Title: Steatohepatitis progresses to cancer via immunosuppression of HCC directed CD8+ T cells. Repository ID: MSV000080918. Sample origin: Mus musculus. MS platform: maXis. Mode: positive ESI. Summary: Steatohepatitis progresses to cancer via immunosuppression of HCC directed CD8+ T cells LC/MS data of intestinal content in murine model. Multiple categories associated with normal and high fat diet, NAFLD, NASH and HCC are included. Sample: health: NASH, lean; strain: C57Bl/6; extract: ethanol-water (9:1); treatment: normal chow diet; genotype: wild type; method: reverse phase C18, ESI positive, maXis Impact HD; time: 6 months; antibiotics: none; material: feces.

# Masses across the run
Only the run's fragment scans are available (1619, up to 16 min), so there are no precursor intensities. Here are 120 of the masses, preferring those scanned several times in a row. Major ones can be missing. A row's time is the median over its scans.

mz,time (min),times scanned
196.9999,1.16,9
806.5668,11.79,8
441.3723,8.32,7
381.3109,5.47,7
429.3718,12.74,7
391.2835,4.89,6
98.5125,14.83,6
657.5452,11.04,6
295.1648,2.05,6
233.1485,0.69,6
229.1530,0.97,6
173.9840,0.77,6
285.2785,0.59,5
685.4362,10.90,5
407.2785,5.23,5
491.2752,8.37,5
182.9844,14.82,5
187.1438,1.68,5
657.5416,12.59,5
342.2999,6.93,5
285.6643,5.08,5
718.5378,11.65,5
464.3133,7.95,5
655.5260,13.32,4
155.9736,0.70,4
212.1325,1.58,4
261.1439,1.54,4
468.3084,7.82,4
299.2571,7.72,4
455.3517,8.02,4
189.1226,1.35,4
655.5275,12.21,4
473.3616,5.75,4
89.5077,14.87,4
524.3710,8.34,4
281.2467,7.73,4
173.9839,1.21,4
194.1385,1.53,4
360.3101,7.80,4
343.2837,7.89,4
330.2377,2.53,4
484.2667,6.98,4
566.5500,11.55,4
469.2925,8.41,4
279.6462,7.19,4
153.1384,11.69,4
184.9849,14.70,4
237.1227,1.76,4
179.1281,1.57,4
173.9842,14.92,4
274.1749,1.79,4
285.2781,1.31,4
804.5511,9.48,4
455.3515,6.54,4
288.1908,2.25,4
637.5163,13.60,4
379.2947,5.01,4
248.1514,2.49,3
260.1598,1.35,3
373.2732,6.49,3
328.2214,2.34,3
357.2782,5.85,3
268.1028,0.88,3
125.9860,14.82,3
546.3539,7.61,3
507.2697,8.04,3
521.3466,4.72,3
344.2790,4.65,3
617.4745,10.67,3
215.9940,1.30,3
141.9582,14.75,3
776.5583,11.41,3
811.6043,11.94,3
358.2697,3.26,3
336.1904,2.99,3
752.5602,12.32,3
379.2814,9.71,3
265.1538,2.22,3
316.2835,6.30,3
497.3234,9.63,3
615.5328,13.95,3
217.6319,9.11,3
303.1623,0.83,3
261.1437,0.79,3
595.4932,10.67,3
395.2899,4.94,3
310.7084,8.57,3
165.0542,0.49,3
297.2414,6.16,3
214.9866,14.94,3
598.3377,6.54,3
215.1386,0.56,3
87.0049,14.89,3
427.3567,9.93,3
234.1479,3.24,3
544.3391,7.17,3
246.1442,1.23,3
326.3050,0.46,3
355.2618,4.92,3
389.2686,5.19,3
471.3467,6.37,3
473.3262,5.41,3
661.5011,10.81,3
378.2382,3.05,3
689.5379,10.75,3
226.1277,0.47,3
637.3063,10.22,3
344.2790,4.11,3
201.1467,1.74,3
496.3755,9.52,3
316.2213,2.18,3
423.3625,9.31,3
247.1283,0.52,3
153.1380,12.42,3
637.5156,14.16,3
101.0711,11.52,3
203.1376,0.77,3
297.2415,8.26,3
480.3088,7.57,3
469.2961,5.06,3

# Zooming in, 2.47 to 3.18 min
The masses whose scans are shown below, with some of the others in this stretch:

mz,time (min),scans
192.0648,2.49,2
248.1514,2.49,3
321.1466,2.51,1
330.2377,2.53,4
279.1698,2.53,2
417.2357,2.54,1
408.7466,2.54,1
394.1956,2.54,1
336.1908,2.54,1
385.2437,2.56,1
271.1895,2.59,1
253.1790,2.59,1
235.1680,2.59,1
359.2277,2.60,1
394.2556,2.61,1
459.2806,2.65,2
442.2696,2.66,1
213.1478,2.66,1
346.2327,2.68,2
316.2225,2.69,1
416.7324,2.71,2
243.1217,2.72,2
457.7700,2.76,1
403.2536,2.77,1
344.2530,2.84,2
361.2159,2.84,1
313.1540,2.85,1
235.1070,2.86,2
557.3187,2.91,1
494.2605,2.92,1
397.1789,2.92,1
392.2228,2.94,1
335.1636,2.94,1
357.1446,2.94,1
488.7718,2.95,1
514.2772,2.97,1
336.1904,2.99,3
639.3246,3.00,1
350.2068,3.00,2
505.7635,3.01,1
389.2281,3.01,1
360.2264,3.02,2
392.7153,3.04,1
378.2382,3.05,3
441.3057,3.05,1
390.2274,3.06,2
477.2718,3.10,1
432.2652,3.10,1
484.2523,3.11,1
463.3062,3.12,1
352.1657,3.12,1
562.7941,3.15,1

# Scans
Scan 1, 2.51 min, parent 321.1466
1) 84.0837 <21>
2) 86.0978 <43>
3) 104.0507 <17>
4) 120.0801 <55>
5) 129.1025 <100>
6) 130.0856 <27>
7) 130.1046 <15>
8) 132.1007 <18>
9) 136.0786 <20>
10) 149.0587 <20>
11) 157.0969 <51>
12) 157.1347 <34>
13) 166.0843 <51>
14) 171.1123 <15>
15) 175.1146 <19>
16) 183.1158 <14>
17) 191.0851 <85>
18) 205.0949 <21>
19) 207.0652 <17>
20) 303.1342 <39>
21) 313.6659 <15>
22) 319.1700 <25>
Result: By mass alone: 129.1025 C6H13N2O+, 120.0801 C8H10N+. Often a marker: 120.0801 (phenylalanine immonium); isomers are possible.

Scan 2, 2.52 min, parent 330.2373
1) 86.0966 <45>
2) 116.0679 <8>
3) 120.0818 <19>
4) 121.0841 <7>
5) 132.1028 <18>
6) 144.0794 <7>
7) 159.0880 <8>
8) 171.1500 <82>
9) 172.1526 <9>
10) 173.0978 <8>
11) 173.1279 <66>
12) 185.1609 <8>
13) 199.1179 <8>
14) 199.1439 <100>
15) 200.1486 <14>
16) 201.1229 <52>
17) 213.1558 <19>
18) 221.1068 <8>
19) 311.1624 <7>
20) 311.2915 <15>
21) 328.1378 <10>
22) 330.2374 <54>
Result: C16H32N3O4+; most likely C16H31N3O4 as [M+H]+. No structure assigned.
Chance of each structure for C16H31N3O4 [M+H]+:
  Val-Val-Ile, CCC(C)C(NC(=O)C(NC(=O)C(N)C(C)C)C(C)C)C(=O)O, p=0.16
  Val-Val-Leu, CC(C)CC(NC(=O)C(NC(=O)C(N)C(C)C)C(C)C)C(=O)O, p=0.12
  not listed, p=0.72

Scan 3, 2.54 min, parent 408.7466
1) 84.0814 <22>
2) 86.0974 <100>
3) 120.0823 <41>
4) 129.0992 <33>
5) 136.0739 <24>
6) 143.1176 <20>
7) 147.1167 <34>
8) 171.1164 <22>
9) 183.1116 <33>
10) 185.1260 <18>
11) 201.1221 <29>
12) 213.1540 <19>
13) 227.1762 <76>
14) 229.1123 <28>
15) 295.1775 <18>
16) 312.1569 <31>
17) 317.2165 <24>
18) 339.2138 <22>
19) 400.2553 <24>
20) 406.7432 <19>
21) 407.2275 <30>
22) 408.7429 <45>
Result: By mass alone: 171.1164 C13H15+, 147.1167 C11H15+, 84.0814 C5H10N+. Often a marker: 84.0814 (lysine or pipecolate immonium); isomers are possible.

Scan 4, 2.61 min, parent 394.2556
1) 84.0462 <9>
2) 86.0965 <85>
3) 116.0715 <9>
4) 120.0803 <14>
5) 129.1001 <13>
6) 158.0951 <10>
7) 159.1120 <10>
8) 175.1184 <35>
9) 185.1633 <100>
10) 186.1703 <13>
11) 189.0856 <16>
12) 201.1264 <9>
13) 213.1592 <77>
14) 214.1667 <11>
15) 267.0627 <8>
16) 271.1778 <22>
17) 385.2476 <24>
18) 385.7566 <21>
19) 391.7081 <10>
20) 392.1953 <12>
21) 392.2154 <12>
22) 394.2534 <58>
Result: By mass alone: 120.0803 C8H10N+, 86.0965 C5H12N+. Often a marker: 86.0965 (leucine or isoleucine immonium); isomers are possible.

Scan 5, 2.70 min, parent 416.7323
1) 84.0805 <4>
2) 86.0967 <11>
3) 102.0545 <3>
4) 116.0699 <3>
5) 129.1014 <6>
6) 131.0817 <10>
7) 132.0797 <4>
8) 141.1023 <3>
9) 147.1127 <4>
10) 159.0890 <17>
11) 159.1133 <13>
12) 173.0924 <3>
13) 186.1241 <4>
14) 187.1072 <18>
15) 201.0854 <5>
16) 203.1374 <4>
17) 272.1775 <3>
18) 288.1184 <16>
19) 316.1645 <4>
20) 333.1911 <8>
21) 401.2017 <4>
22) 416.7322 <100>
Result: By mass alone: 141.1023 C7H13N2O+, 116.0699 C5H10NO2+, 102.0545 C4H8NO2+, 86.0967 C5H12N+, 84.0805 C5H10N+. Often a marker: 86.0967 (leucine or isoleucine immonium), 84.0805 (lysine or pipecolate immonium); isomers are possible.

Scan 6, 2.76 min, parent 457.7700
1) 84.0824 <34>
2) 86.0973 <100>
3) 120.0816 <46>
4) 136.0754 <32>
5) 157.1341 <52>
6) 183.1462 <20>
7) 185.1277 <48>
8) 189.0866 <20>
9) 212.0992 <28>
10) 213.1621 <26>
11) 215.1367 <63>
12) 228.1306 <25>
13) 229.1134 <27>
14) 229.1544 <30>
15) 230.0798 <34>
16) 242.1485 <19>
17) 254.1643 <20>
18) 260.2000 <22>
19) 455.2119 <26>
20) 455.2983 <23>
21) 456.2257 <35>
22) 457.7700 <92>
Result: By mass alone: 157.1341 C8H17N2O+, 120.0816 C8H10N+, 86.0973 C5H12N+. Often a marker: 120.0816 (phenylalanine immonium), 86.0973 (leucine or isoleucine immonium); isomers are possible.

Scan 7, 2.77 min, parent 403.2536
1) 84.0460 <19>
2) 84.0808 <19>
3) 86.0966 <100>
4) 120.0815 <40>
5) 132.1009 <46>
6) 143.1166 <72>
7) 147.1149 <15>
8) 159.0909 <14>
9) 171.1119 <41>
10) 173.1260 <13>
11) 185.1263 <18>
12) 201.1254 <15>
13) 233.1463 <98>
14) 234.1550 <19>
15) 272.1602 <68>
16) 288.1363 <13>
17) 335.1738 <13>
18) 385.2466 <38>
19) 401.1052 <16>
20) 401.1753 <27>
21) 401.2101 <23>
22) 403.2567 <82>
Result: C18H35N4O6+; most likely C18H34N4O6 as [M+H]+. No structure assigned.

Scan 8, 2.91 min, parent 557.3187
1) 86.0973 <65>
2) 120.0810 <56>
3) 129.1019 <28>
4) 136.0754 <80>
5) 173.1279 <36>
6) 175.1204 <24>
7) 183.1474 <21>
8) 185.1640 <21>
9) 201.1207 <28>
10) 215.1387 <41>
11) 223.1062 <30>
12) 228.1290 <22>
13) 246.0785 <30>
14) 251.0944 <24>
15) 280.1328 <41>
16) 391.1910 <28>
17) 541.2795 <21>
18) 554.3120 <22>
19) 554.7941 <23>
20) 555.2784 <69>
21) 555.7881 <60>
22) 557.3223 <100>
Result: By mass alone: 120.0810 C8H10N+, 86.0973 C5H12N+. Often a marker: 120.0810 (phenylalanine immonium), 86.0973 (leucine or isoleucine immonium); isomers are possible.

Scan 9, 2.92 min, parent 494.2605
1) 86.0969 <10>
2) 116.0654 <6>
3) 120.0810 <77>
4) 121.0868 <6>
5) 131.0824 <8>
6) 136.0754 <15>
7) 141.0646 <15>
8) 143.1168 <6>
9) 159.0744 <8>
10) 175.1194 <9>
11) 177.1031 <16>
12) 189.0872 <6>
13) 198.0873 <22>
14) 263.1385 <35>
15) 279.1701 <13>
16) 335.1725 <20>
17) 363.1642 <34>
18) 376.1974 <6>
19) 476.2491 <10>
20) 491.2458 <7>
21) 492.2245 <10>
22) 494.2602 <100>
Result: C23H36N5O7+; most likely C23H35N5O7 as [M+H]+. No structure assigned. Likely class: Polypeptides.

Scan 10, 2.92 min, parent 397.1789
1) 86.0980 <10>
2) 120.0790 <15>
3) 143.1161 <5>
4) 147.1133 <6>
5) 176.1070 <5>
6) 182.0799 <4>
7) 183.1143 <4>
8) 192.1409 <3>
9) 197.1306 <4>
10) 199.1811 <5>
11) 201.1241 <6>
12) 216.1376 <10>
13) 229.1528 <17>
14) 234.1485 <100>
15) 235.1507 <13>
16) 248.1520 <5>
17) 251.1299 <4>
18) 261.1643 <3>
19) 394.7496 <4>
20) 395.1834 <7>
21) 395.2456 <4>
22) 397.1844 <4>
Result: Best ion formula, uncertain: C19H29N2O5S+. Likely class: Carboxylic acids and derivatives.

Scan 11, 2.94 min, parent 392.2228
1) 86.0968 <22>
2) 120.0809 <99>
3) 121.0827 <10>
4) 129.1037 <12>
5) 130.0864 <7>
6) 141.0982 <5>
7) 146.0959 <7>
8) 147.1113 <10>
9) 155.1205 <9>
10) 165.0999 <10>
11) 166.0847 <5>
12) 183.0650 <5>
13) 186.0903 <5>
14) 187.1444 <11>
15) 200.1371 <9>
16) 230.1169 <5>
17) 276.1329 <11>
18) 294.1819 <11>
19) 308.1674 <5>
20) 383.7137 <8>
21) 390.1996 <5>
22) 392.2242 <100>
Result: By mass alone: 146.0959 C10H12N+, 130.0864 C6H12NO2+, 120.0809 C8H10N+, 86.0968 C5H12N+. Often a marker: 120.0809 (phenylalanine immonium), 86.0968 (leucine or isoleucine immonium); isomers are possible.

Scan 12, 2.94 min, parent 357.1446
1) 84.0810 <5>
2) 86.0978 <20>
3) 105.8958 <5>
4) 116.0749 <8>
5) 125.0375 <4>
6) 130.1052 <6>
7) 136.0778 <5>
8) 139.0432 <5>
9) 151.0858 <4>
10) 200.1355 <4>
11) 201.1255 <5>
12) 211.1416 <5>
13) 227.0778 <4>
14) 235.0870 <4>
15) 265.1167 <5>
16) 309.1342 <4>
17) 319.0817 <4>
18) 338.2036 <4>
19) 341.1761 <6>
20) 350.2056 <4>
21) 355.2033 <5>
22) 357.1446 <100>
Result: Best ion formula, uncertain: C14H26N2NaO5S+. This ion alone may not settle the call.

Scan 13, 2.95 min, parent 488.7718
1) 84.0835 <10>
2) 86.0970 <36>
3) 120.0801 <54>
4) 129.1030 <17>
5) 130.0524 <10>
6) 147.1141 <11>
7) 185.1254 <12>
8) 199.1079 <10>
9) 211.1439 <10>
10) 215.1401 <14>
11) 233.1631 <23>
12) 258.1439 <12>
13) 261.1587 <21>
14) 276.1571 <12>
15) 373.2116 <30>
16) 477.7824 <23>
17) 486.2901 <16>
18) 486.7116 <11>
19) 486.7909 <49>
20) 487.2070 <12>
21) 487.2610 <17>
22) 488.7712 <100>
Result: By mass alone: 129.1030 C6H13N2O+, 120.0801 C8H10N+, 86.0970 C5H12N+. Often a marker: 120.0801 (phenylalanine immonium), 86.0970 (leucine or isoleucine immonium); isomers are possible.

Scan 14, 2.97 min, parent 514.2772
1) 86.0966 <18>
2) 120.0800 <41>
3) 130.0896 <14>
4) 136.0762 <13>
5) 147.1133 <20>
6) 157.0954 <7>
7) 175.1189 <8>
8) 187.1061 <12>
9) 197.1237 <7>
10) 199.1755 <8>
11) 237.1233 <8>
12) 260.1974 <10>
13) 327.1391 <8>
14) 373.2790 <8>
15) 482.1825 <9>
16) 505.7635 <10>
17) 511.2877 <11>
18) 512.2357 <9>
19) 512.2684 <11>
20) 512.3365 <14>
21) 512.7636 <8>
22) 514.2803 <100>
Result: By mass alone: 136.0762 C8H10NO+, 120.0800 C8H10N+, 86.0966 C5H12N+. Often a marker: 136.0762 (tyrosine immonium), 120.0800 (phenylalanine immonium), 86.0966 (leucine or isoleucine immonium); isomers are possible.

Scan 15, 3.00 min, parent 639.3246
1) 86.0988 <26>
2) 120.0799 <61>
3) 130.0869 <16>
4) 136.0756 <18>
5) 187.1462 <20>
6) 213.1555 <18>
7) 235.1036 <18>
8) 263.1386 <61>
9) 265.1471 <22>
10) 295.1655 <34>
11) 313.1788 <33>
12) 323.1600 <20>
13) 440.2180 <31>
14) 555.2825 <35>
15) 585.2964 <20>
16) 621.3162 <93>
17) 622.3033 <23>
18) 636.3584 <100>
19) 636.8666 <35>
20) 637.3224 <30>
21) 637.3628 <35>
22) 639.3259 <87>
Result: Precursor loses H2O to 621.3162. By mass alone: 130.0869 C6H12NO2+, 120.0799 C8H10N+. Often a marker: 120.0799 (phenylalanine immonium); isomers are possible.

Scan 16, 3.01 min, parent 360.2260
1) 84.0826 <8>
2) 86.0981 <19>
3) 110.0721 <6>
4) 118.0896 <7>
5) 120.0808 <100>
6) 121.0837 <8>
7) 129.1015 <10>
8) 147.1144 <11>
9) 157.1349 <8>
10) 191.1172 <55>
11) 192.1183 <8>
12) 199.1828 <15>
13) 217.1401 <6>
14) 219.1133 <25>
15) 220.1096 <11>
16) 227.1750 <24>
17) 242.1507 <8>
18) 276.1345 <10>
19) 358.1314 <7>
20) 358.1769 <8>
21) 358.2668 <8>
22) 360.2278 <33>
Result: Best ion formula, uncertain: C20H30N3O3+. This ion alone may not settle the call.

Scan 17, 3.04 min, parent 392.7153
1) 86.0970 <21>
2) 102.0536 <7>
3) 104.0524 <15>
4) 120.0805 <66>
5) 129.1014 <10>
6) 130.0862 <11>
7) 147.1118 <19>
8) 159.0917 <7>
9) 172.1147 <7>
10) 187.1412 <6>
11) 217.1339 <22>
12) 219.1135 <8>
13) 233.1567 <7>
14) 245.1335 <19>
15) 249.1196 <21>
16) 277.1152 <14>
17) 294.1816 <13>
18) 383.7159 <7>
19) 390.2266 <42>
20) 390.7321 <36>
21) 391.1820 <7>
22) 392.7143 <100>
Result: By mass alone: 147.1118 C6H15N2O2+, 120.0805 C8H10N+, 86.0970 C5H12N+. Often a marker: 120.0805 (phenylalanine immonium), 86.0970 (leucine or isoleucine immonium); isomers are possible.

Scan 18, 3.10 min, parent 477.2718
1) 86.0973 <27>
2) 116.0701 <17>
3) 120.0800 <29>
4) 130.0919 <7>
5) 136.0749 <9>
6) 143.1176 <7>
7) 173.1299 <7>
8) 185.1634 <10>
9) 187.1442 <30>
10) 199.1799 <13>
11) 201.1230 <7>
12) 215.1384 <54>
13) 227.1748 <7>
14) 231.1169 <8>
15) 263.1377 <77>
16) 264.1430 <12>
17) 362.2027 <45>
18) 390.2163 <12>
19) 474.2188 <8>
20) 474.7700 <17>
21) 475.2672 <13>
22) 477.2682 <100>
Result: Best ion formula, uncertain: C24H37N4O6+.

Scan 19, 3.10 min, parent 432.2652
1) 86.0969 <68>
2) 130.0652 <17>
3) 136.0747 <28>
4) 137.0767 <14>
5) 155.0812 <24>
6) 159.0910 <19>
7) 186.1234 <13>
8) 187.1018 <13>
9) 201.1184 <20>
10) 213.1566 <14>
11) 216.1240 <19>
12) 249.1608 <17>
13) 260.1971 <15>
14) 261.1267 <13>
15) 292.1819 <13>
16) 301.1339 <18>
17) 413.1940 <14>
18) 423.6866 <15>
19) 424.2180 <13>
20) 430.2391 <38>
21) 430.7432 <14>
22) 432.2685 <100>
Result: By mass alone: 159.0910 C10H11N2+, 130.0652 C9H8N+, 86.0969 C5H12N+. Often a marker: 159.0910 (tryptophan immonium), 130.0652 (indole methylene), 86.0969 (leucine or isoleucine immonium); isomers are possible.

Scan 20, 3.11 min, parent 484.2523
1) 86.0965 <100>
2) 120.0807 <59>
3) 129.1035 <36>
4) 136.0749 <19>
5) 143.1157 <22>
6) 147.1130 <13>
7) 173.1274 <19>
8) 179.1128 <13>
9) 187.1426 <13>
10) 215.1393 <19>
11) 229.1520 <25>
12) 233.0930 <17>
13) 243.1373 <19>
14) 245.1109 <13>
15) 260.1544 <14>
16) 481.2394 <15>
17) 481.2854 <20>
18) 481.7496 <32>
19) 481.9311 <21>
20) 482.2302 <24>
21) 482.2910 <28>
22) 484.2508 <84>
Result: By mass alone: 120.0807 C8H10N+, 86.0965 C5H12N+. Often a marker: 120.0807 (phenylalanine immonium), 86.0965 (leucine or isoleucine immonium); isomers are possible.

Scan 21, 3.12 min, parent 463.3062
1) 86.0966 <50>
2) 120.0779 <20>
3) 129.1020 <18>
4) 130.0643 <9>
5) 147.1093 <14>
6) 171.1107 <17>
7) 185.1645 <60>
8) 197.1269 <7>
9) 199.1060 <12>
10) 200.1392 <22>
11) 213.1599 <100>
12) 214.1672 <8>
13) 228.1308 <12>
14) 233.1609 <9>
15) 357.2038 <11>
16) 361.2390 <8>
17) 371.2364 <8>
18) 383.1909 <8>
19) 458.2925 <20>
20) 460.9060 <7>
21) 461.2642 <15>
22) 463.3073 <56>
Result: By mass alone: 130.0643 C9H8N+, 86.0966 C5H12N+. Often a marker: 86.0966 (leucine or isoleucine immonium); isomers are possible.

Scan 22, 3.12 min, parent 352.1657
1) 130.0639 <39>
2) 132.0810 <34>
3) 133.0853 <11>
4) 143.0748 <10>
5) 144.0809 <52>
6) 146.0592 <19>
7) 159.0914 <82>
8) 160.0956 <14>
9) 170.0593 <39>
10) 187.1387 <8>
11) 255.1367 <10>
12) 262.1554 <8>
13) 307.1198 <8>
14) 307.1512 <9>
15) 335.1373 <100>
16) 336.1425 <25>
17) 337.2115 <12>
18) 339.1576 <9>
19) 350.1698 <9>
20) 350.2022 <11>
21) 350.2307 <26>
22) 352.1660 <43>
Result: [M+H]+ of C20H21N3O3. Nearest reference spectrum Trp-Phe, NC(Cc1c[nH]c2ccccc12)C(=O)NC(Cc1ccccc1)C(=O)O; the fit is partial, so an isomer is as likely.

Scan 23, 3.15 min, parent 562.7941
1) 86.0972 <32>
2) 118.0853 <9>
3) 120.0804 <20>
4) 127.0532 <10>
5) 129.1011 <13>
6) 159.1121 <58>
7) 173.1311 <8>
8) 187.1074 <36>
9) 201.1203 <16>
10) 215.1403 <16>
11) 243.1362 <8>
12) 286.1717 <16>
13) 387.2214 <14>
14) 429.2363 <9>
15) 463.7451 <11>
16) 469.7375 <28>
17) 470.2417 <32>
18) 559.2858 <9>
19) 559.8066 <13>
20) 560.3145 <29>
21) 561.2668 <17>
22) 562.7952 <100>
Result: By mass alone: 120.0804 C8H10N+, 118.0853 C5H12NO2+, 86.0972 C5H12N+. Often a marker: 120.0804 (phenylalanine immonium), 86.0972 (leucine or isoleucine immonium); isomers are possible.

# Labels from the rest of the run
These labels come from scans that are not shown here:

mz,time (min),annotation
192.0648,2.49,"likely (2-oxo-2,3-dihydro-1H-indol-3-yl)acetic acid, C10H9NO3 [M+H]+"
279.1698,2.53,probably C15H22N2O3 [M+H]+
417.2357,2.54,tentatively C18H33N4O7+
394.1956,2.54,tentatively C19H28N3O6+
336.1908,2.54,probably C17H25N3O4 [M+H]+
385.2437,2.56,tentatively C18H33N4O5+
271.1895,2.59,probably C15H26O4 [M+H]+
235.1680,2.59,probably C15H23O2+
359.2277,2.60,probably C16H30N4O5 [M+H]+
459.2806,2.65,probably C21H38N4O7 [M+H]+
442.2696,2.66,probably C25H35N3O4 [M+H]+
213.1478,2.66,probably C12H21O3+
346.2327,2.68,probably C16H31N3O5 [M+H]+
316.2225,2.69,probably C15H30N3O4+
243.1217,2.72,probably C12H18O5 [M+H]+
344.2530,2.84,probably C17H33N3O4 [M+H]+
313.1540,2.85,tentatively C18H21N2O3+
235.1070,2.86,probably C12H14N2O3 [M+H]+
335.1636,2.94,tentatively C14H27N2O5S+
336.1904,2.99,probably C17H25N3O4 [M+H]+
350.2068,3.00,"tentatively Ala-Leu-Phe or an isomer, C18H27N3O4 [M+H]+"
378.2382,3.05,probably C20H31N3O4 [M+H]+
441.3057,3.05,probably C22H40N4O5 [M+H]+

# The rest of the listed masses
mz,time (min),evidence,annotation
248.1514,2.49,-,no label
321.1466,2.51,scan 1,no label
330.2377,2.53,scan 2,probably C16H31N3O4 [M+H]+
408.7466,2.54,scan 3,no label
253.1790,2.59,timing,probably [M+H-H2O]+ of the molecule that gives 271.1895 (C15H26O4)
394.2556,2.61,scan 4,no label
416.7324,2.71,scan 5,no label
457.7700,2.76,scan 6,no label
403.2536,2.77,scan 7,probably C18H34N4O6 [M+H]+
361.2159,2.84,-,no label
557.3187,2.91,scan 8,no label
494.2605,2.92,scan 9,probably C23H35N5O7 [M+H]+
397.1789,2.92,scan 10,tentatively C19H29N2O5S+
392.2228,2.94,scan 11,no label
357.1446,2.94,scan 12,tentatively C14H26N2NaO5S+
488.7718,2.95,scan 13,no label
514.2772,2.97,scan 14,no label
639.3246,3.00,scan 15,no label
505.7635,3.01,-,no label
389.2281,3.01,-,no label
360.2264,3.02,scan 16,tentatively C20H30N3O3+
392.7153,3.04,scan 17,no label
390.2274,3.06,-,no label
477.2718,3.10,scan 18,tentatively C24H37N4O6+
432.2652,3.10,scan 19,no label
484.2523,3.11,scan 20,no label
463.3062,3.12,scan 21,no label
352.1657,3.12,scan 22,"tentatively Trp-Phe or an isomer, C20H21N3O3 [M+H]+"
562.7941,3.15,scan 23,no label

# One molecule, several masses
- At 2.59 min, 2 masses probably come from one molecule, C15H26O4: 271.1895 [M+H]+ and 253.1790 [M+H-H2O]+.